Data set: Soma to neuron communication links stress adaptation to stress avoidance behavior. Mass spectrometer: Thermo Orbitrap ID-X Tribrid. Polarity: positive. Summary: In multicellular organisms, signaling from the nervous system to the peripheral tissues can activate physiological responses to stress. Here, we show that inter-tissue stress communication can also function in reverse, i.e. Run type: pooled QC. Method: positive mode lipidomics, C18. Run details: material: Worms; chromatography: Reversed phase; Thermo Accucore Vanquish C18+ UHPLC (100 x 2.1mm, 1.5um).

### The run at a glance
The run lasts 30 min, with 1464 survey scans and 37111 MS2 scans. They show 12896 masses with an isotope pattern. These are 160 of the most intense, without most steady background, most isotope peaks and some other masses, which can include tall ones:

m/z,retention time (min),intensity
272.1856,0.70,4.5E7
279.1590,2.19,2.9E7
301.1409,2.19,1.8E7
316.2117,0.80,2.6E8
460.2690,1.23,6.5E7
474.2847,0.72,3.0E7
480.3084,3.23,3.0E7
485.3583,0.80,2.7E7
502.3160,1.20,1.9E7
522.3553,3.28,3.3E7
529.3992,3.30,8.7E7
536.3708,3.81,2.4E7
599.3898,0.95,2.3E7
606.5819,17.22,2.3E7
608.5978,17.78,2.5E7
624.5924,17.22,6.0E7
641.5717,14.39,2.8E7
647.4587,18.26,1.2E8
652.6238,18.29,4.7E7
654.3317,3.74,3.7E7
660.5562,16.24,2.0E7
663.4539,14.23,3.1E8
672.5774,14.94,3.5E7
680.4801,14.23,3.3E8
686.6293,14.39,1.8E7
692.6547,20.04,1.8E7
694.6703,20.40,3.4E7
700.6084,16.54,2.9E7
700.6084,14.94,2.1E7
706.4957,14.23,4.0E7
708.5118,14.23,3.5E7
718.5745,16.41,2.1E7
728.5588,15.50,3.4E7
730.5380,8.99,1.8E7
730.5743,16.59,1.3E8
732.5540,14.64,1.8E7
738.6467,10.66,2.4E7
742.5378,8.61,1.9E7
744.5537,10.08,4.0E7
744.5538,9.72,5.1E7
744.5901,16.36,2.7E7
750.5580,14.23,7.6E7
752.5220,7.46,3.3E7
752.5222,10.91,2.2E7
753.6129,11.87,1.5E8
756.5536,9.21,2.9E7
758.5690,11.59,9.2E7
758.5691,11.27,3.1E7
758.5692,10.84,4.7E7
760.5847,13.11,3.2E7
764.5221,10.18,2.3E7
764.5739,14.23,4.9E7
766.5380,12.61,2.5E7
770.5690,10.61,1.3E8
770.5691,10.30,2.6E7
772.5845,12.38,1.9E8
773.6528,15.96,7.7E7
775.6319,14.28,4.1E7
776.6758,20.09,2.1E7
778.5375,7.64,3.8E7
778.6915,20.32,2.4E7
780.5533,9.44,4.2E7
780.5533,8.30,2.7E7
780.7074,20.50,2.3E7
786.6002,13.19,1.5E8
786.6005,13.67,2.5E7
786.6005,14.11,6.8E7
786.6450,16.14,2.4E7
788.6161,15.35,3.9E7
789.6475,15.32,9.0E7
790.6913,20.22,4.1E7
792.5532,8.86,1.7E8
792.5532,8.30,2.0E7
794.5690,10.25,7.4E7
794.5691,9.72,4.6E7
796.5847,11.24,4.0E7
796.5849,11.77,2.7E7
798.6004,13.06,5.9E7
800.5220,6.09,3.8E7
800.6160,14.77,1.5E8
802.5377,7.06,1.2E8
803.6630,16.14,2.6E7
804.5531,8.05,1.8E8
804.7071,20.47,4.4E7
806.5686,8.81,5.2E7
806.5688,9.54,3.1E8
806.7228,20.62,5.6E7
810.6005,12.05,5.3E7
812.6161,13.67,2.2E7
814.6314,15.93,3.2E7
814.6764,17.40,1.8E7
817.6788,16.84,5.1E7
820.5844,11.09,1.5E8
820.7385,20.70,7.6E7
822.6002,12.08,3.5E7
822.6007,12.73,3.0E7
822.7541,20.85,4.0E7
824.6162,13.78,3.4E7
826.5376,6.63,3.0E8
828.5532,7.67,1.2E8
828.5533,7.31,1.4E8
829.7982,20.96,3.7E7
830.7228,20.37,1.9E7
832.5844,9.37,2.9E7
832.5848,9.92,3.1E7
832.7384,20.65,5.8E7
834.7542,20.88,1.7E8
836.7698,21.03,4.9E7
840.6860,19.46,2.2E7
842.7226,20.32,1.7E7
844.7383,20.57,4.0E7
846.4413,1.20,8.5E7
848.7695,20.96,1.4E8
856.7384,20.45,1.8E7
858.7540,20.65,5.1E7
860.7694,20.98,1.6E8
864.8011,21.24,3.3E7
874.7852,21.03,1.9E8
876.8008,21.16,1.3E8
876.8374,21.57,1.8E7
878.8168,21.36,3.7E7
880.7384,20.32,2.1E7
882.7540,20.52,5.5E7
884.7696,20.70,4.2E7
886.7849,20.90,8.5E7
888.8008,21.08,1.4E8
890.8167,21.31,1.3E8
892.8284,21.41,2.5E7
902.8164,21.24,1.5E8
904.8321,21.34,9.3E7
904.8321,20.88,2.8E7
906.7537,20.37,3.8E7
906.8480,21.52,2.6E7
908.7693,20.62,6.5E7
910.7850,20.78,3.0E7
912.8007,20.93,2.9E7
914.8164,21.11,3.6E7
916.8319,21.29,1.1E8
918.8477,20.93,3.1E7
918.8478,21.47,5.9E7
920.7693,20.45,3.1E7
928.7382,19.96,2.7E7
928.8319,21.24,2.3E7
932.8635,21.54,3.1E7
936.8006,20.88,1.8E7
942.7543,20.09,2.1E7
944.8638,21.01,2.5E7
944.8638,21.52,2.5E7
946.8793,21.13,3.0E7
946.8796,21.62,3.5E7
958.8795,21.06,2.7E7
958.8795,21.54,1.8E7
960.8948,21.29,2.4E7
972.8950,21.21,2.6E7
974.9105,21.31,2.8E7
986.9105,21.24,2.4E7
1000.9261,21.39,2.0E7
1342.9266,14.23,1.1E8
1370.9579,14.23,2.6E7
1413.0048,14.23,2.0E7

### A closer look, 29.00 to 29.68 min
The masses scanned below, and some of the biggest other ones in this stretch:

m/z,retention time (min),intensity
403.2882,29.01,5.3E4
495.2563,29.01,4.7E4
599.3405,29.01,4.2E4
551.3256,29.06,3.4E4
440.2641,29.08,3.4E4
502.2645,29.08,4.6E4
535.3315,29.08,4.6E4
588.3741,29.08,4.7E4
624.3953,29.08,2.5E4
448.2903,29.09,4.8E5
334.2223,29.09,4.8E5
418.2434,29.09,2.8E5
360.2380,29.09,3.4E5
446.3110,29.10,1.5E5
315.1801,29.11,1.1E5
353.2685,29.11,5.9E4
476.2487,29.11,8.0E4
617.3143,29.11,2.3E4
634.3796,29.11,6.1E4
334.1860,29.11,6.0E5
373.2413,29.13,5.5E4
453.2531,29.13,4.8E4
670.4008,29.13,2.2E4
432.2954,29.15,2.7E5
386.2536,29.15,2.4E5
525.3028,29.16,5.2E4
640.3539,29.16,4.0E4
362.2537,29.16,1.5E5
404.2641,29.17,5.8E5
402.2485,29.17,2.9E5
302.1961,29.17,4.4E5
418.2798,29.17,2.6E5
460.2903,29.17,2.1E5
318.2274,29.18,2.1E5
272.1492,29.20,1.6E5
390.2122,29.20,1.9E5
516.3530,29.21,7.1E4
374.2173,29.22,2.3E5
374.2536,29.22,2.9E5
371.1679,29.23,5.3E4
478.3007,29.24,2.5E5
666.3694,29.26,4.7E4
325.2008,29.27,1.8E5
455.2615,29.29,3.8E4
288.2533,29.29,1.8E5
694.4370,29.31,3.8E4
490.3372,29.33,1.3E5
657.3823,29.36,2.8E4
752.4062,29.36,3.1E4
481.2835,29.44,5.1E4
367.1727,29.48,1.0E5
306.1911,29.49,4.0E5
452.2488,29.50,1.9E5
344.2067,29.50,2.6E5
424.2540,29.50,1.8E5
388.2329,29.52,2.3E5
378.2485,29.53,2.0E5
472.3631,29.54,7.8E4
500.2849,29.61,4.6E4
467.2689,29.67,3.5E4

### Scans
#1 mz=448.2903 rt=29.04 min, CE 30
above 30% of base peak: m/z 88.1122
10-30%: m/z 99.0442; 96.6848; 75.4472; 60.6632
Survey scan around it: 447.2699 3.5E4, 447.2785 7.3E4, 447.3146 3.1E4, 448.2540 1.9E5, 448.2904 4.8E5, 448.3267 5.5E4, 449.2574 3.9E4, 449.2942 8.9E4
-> Tentative composition C22H42NO8+. This ion alone may not settle the call. Estimated probability 0.78.
Peak formulas, by exact mass:
- m/z 88.1122 C5H14N+
- m/z 99.0442 C5H7O2+

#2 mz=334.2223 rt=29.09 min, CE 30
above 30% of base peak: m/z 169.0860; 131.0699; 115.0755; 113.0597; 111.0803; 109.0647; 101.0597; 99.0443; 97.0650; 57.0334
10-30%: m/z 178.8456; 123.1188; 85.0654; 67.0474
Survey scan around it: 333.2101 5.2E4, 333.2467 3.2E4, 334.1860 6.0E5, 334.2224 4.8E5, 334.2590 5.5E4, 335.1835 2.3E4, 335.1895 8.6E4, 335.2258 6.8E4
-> Likely formula C16H28O6 ([M+NH4]+, ion C16H32NO6+). Estimated probability 0.73. The spectrum may be mixed.
Peak formulas, by exact mass:
- m/z 57.0334 C3H5O+
- m/z 85.0654 C5H9O+
- m/z 97.0650 C6H9O+
- m/z 99.0443 C5H7O2+
- m/z 101.0597 C5H9O2+
- m/z 109.0647 C7H9O+
- m/z 111.0803 C7H11O+
- m/z 113.0597 C6H9O2+
- m/z 115.0755 C6H11O2+
- m/z 131.0699 C6H11O3+
- m/z 169.0860 C9H13O3+

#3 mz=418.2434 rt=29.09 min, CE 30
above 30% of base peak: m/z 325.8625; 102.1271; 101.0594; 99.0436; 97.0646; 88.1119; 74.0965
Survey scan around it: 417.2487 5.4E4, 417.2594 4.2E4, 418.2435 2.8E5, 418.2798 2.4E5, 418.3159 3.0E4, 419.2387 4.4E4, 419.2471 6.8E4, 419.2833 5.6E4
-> Tentative composition C20H36NO8+. This ion alone may not settle the call. Estimated probability 0.77. The spectrum may be mixed.
Peak formulas, by exact mass:
- m/z 74.0965 C4H12N+
- m/z 88.1119 C5H14N+
- m/z 97.0646 C6H9O+
- m/z 99.0436 C5H7O2+
- m/z 101.0594 C5H9O2+
- m/z 102.1271 C6H16N+

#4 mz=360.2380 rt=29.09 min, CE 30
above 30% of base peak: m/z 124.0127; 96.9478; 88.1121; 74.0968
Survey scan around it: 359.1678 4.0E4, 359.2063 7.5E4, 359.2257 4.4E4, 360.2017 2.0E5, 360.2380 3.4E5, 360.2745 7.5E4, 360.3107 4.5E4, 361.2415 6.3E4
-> Tentative composition C18H34NO6+. Estimated probability 0.53. The spectrum may be mixed.
Peak formulas, by exact mass:
- m/z 74.0968 C4H12N+
- m/z 88.1121 C5H14N+

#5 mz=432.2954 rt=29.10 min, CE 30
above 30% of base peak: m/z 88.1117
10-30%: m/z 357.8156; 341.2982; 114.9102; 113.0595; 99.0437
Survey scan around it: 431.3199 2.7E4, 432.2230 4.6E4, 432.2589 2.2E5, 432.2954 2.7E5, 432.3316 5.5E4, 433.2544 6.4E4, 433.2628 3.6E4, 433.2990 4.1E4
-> Formula candidates: C22H42NO7+ 0.55. Under C22H42NO7+: assigned ions: 113.0595 C6H9O2+, 99.0437 C5H7O2+, 88.1117 C5H14N+. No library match. The spectrum may be mixed.

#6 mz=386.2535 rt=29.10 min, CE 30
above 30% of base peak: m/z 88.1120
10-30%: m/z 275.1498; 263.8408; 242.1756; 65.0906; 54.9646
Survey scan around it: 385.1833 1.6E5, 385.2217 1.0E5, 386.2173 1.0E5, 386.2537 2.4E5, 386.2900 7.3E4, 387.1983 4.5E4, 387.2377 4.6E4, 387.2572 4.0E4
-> Tentative composition C20H36NO6+. Estimated probability 0.66. The spectrum may be mixed.
Peak formulas, by exact mass:
- m/z 88.1120 C5H14N+
- m/z 242.1756 C13H24NO3+

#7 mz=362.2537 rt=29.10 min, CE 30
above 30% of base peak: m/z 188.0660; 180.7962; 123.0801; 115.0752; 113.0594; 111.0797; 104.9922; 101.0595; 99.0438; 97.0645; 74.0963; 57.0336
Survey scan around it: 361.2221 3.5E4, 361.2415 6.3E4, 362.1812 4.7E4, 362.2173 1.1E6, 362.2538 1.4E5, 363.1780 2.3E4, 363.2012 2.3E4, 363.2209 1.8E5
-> Tentative composition C18H36NO6+. Estimated probability 0.85. The spectrum may be mixed.
Peak formulas, by exact mass:
- m/z 57.0336 C3H5O+
- m/z 74.0963 C4H12N+
- m/z 97.0645 C6H9O+
- m/z 99.0438 C5H7O2+
- m/z 101.0595 C5H9O2+
- m/z 111.0797 C7H11O+
- m/z 113.0594 C6H9O2+
- m/z 115.0752 C6H11O2+
- m/z 123.0801 C8H11O+

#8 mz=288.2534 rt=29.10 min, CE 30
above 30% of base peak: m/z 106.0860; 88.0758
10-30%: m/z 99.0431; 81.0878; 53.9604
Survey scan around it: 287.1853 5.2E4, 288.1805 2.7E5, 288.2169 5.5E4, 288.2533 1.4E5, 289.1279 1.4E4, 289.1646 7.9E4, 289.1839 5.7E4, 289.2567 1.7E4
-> [M+H]+ of C16H33NO3; a weak lead is Lauryl diethanolamide, CCCCCCCCCCCC(=O)N(CCO)CCO or something close to it. Estimated probability 0.64. The spectrum may be mixed.
Peak formulas, by exact mass:
- m/z 88.0758 C4H10NO+
- m/z 99.0431 C5H7O2+
- m/z 106.0860 C4H12NO2+
Candidates for C16H33NO3 [M+H]+, with the chance of each:
- Lauryl diethanolamide, CCCCCCCCCCCC(=O)N(CCO)CCO 0.32
- other 0.68

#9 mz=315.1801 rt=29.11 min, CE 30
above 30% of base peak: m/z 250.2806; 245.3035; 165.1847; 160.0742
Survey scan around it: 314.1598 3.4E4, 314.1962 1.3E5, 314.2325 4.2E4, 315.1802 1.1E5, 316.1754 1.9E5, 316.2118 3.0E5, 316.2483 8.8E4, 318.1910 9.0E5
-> Tentative composition C16H27O6+. This ion alone may not settle the call. Much of the strong signal is not assigned to this ion.

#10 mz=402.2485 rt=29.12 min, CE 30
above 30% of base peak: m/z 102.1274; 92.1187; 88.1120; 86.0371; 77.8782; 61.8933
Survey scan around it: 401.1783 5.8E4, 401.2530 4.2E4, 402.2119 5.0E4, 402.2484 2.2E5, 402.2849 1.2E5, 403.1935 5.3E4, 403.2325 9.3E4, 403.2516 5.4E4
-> Tentative composition C20H36NO7+. This scan alone may not settle the call. Estimated probability 0.77. The spectrum may be mixed.
Peak formulas, by exact mass:
- m/z 88.1120 C5H14N+
- m/z 102.1274 C6H16N+

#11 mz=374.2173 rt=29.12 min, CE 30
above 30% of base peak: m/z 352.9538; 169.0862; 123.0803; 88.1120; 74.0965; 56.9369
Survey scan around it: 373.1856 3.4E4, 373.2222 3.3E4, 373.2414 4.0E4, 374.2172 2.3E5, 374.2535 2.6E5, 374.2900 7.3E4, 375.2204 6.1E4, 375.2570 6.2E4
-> Tentative composition C18H32NO7+. Estimated probability 0.57. The spectrum may be mixed.
Peak formulas, by exact mass:
- m/z 74.0965 C4H12N+
- m/z 88.1120 C5H14N+
- m/z 123.0803 C8H11O+
- m/z 169.0862 C9H13O3+

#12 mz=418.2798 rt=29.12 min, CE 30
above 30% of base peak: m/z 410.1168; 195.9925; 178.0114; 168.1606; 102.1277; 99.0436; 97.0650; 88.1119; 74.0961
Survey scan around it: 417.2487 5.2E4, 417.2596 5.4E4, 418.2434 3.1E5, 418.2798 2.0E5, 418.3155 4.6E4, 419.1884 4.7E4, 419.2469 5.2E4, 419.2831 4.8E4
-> Tentative composition C21H40NO7+. Estimated probability 0.56. The spectrum may be mixed.
Peak formulas, by exact mass:
- m/z 74.0961 C4H12N+
- m/z 88.1119 C5H14N+
- m/z 97.0650 C6H9O+
- m/z 99.0436 C5H7O2+
- m/z 102.1277 C6H16N+

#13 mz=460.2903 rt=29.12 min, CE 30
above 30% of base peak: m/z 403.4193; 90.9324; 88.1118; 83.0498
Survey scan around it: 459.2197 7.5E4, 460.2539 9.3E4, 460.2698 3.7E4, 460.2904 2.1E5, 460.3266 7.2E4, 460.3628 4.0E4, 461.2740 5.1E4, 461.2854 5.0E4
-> Tentative composition C23H42NO8+. This scan alone may not settle the call. Estimated probability 0.86. The spectrum may be mixed.
Peak formulas, by exact mass:
- m/z 83.0498 C5H7O+
- m/z 88.1118 C5H14N+

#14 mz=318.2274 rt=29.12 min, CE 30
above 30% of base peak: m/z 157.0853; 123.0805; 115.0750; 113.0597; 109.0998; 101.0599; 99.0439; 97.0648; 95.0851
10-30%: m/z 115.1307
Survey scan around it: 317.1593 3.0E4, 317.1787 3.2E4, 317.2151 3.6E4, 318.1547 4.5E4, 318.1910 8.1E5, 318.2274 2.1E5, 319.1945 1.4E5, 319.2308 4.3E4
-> Tentative composition C16H32NO5+. Estimated probability 0.83. The spectrum may be mixed.
Peak formulas, by exact mass:
- m/z 95.0851 C7H11+
- m/z 97.0648 C6H9O+
- m/z 99.0439 C5H7O2+
- m/z 101.0599 C5H9O2+
- m/z 113.0597 C6H9O2+
- m/z 115.0750 C6H11O2+
- m/z 123.0805 C8H11O+
- m/z 157.0853 C8H13O3+

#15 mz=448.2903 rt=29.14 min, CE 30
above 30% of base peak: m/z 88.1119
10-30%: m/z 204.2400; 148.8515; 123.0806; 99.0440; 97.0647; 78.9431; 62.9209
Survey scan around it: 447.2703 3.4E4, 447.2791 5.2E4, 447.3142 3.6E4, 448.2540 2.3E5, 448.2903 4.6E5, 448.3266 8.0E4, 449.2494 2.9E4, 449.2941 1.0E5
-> Tentative composition C22H42NO8+. Estimated probability 0.51.
Peak formulas, by exact mass:
- m/z 88.1119 C5H14N+
- m/z 97.0647 C6H9O+
- m/z 99.0440 C5H7O2+
- m/z 123.0806 C8H11O+

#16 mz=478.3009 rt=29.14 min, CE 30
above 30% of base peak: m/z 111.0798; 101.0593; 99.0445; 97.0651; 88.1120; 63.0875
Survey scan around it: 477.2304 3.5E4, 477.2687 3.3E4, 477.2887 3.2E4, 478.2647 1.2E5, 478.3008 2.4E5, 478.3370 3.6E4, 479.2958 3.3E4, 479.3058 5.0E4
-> Tentative composition C23H44NO9+. This ion alone may not settle the call. Estimated probability 0.54.
Peak formulas, by exact mass:
- m/z 88.1120 C5H14N+
- m/z 97.0651 C6H9O+
- m/z 99.0445 C5H7O2+
- m/z 101.0593 C5H9O2+
- m/z 111.0798 C7H11O+

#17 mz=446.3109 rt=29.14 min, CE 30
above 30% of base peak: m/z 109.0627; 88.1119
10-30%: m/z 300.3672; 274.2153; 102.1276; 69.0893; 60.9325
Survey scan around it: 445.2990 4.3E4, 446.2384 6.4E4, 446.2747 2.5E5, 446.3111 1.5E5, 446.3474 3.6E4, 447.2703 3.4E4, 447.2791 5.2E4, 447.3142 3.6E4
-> Tentative composition C23H44NO7+. This scan alone may not settle the call. The spectrum may be mixed.

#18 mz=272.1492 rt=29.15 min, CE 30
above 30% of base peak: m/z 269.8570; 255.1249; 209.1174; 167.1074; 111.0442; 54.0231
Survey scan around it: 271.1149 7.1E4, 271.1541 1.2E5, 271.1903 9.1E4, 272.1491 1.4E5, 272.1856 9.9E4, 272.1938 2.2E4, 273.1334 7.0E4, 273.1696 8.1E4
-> The ion is C13H22NO5+. This scan alone may not settle the call. The spectrum may be mixed.

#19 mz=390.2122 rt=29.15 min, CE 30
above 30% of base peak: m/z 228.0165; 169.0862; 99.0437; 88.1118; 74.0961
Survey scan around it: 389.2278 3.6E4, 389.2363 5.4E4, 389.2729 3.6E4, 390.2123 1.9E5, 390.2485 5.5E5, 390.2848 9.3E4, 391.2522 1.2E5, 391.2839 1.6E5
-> Tentative composition C18H32NO8+. This scan alone may not settle the call. Estimated probability 0.80. The spectrum may be mixed.
Peak formulas, by exact mass:
- m/z 99.0437 C5H7O2+
- m/z 169.0862 C9H13O3+

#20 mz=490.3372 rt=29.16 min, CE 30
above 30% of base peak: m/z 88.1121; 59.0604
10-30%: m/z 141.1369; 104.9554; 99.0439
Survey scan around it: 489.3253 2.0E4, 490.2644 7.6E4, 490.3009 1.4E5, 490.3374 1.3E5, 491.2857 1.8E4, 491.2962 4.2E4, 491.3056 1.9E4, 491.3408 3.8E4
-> Small ions: 99.0439 C5H7O2+, 88.1121 C5H14N+, 59.0604 C2H7N2+. Formula: undetermined. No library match. The spectrum may be mixed.

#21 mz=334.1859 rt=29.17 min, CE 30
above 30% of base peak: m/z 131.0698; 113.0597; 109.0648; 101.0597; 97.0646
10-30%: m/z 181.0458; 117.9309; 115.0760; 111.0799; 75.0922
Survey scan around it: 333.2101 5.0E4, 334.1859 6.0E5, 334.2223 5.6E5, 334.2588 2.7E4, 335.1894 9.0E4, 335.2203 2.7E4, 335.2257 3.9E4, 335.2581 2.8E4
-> Likely formula C15H24O7 ([M+NH4]+, ion C15H28NO7+). Estimated probability 0.79. The spectrum may be mixed.
Peak formulas, by exact mass:
- m/z 97.0646 C6H9O+
- m/z 101.0597 C5H9O2+
- m/z 109.0648 C7H9O+
- m/z 111.0799 C7H11O+
- m/z 113.0597 C6H9O2+
- m/z 115.0760 C6H11O2+
- m/z 131.0698 C6H11O3+

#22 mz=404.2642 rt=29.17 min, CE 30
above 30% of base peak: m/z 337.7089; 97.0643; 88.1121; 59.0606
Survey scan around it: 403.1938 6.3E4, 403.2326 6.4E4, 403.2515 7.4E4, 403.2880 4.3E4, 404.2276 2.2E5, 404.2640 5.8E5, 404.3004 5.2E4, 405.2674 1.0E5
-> Tentative composition C20H38NO7+. This scan alone may not settle the call. Estimated probability 0.88.
Peak formulas, by exact mass:
- m/z 88.1121 C5H14N+
- m/z 97.0643 C6H9O+

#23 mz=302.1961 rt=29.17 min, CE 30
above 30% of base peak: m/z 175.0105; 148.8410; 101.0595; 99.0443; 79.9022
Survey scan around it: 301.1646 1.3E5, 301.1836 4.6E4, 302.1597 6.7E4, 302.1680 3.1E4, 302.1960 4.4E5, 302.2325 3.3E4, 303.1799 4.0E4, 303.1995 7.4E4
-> The ion is C15H28NO5+. Much of the strong signal is not assigned to this ion.

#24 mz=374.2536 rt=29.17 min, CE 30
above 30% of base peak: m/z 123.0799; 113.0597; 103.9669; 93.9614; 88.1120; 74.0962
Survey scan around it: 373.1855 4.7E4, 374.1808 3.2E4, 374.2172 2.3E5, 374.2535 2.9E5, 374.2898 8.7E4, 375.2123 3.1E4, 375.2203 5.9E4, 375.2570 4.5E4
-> Tentative composition C19H36NO6+. Estimated probability 0.90. The spectrum may be mixed.
Peak formulas, by exact mass:
- m/z 74.0962 C4H12N+
- m/z 88.1120 C5H14N+
- m/z 113.0597 C6H9O2+
- m/z 123.0799 C8H11O+

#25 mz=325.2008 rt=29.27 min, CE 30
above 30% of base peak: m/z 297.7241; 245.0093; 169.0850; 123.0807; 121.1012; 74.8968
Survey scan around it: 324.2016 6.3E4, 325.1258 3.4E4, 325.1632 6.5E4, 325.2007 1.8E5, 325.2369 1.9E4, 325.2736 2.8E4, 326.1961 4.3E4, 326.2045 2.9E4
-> The ion is C18H29O5+. Estimated probability 0.97.
Peak formulas, by exact mass:
- m/z 121.1012 C9H13+
- m/z 123.0807 C8H11O+
- m/z 169.0850 C9H13O3+

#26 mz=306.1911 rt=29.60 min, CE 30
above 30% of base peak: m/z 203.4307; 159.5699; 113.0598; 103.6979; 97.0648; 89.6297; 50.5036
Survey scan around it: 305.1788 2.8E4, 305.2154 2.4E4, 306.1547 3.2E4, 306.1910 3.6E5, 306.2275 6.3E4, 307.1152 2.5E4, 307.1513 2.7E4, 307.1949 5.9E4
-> Tentative composition C14H28NO6+. Much of the strong signal is not assigned to this ion.

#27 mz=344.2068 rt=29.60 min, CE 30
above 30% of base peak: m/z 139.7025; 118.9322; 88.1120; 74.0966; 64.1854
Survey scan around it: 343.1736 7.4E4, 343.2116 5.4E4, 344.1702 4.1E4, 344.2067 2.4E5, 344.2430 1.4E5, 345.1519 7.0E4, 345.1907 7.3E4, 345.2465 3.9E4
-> Tentative composition C17H30NO6+. This scan alone may not settle the call. Estimated probability 0.84. The spectrum may be mixed.
Peak formulas, by exact mass:
- m/z 74.0966 C4H12N+
- m/z 88.1120 C5H14N+

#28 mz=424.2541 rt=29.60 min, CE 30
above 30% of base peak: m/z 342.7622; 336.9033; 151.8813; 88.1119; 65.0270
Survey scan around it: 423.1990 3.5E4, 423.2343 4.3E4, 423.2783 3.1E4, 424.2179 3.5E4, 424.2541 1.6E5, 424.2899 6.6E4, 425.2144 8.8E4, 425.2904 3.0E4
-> Tentative composition C19H38NO9+. This ion alone may not settle the call. Much of the strong signal is not assigned to this ion.

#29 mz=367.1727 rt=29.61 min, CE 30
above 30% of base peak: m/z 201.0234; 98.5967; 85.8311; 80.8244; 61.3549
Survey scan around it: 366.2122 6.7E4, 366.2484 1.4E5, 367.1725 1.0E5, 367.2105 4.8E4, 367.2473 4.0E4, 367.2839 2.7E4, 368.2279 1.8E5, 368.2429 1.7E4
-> The ion is C17H28NaO7+. This ion alone may not settle the call. Much of the strong signal is not assigned to this ion. The spectrum may be mixed.

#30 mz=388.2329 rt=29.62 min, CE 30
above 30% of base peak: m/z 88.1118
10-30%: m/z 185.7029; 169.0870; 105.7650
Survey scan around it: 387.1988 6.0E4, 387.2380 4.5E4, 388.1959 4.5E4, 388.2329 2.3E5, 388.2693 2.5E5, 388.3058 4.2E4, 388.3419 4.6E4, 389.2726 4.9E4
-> Tentative composition C19H34NO7+. This scan alone may not settle the call. Estimated probability 0.86. The spectrum may be mixed.
Peak formulas, by exact mass:
- m/z 88.1118 C5H14N+

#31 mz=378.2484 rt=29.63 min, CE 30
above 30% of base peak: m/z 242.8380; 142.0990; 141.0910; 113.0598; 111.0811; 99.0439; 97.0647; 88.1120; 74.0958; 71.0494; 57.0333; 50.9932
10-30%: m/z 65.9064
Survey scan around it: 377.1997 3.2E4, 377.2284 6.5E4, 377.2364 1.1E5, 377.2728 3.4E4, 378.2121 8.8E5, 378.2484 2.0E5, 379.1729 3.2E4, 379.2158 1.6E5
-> The ion is C18H36NO7+. This scan alone may not settle the call. Estimated probability 0.94. The spectrum may be mixed.
Peak formulas, by exact mass:
- m/z 57.0333 C3H5O+
- m/z 71.0494 C4H7O+
- m/z 97.0647 C6H9O+
- m/z 99.0439 C5H7O2+
- m/z 111.0811 C7H11O+
- m/z 113.0598 C6H9O2+
- m/z 141.0910 C8H13O2+

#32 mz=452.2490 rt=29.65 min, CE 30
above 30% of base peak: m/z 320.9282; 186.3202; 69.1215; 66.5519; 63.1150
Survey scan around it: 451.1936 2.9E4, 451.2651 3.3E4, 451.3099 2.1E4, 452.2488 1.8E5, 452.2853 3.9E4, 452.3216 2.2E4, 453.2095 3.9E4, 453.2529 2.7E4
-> Tentative composition C20H38NO10+. This ion alone may not settle the call. Much of the strong signal is not assigned to this ion.

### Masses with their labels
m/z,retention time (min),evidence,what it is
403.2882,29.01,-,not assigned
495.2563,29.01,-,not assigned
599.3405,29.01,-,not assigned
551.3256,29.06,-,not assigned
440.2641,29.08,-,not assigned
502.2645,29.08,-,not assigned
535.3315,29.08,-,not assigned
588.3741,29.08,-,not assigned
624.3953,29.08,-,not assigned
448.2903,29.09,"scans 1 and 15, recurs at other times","tentatively C22H42NO8+ (perhaps background, or a peak's tail)"
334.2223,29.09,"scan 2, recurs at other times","probably C16H28O6 [M+NH4]+ (the spectrum may be mixed) (perhaps background, or a peak's tail)"
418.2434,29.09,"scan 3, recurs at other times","tentatively C20H36NO8+ (the spectrum may be mixed) (perhaps background, or a peak's tail)"
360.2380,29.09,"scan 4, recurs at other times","tentatively C18H34NO6+ (the spectrum may be mixed) (perhaps background, or a peak's tail)"
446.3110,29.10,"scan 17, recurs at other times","tentatively C23H44NO7+ (the spectrum may be mixed) (perhaps background, or a peak's tail)"
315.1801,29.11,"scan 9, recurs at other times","tentatively C16H27O6+ (the spectrum may be mixed) (perhaps background, or a peak's tail)"
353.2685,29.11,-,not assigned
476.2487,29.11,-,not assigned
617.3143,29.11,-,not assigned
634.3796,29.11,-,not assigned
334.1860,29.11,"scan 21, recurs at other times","probably C15H24O7 [M+NH4]+ (the spectrum may be mixed) (perhaps background, or a peak's tail)"
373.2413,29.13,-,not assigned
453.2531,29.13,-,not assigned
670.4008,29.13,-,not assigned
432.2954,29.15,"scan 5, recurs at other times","not assigned (perhaps background, or a peak's tail)"
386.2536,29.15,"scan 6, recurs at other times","tentatively C20H36NO6+ (the spectrum may be mixed) (perhaps background, or a peak's tail)"
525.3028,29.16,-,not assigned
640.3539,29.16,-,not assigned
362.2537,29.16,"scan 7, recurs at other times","tentatively C18H36NO6+ (the spectrum may be mixed) (perhaps background, or a peak's tail)"
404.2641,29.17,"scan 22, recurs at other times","tentatively C20H38NO7+ (perhaps background, or a peak's tail)"
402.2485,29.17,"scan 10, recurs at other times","tentatively C20H36NO7+ (the spectrum may be mixed) (perhaps background, or a peak's tail)"
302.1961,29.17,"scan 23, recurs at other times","probably C15H28NO5+ (the spectrum may be mixed) (perhaps background, or a peak's tail)"
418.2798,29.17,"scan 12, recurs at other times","tentatively C21H40NO7+ (the spectrum may be mixed) (perhaps background, or a peak's tail)"
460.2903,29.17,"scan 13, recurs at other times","tentatively C23H42NO8+ (the spectrum may be mixed) (perhaps background, or a peak's tail)"
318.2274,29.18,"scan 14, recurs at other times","tentatively C16H32NO5+ (the spectrum may be mixed) (perhaps background, or a peak's tail)"
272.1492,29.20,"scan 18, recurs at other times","probably C13H22NO5+ (the spectrum may be mixed) (perhaps background, or a peak's tail)"
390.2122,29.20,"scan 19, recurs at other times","tentatively C18H32NO8+ (the spectrum may be mixed) (perhaps background, or a peak's tail)"
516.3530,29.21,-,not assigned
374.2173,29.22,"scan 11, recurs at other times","tentatively C18H32NO7+ (the spectrum may be mixed) (perhaps background, or a peak's tail)"
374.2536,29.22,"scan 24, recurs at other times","tentatively C19H36NO6+ (the spectrum may be mixed) (perhaps background, or a peak's tail)"
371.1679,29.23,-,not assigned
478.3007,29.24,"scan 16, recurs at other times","tentatively C23H44NO9+ (perhaps background, or a peak's tail)"
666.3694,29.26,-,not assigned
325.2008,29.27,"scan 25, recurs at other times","C18H29O5+ (perhaps background, or a peak's tail)"
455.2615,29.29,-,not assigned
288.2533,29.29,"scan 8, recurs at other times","tentatively Lauryl diethanolamide or an isomer, C16H33NO3 [M+H]+ (the spectrum may be mixed), usually a lab contaminant (perhaps background, or a peak's tail)"
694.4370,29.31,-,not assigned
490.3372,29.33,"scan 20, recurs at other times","not assigned (perhaps background, or a peak's tail)"
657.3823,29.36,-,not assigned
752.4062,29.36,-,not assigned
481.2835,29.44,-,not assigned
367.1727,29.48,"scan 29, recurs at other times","probably C17H28NaO7+ (the spectrum may be mixed) (perhaps background, or a peak's tail)"
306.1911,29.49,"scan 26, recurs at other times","tentatively C14H28NO6+ (the spectrum may be mixed) (perhaps background, or a peak's tail)"
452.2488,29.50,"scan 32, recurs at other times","tentatively C20H38NO10+ (the spectrum may be mixed) (perhaps background, or a peak's tail)"
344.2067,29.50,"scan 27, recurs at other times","tentatively C17H30NO6+ (the spectrum may be mixed) (perhaps background, or a peak's tail)"
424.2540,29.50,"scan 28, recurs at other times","tentatively C19H38NO9+ (the spectrum may be mixed) (perhaps background, or a peak's tail)"
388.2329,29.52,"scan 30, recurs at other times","tentatively C19H34NO7+ (the spectrum may be mixed) (perhaps background, or a peak's tail)"
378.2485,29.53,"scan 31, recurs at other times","probably C18H36NO7+ (the spectrum may be mixed) (perhaps background, or a peak's tail)"
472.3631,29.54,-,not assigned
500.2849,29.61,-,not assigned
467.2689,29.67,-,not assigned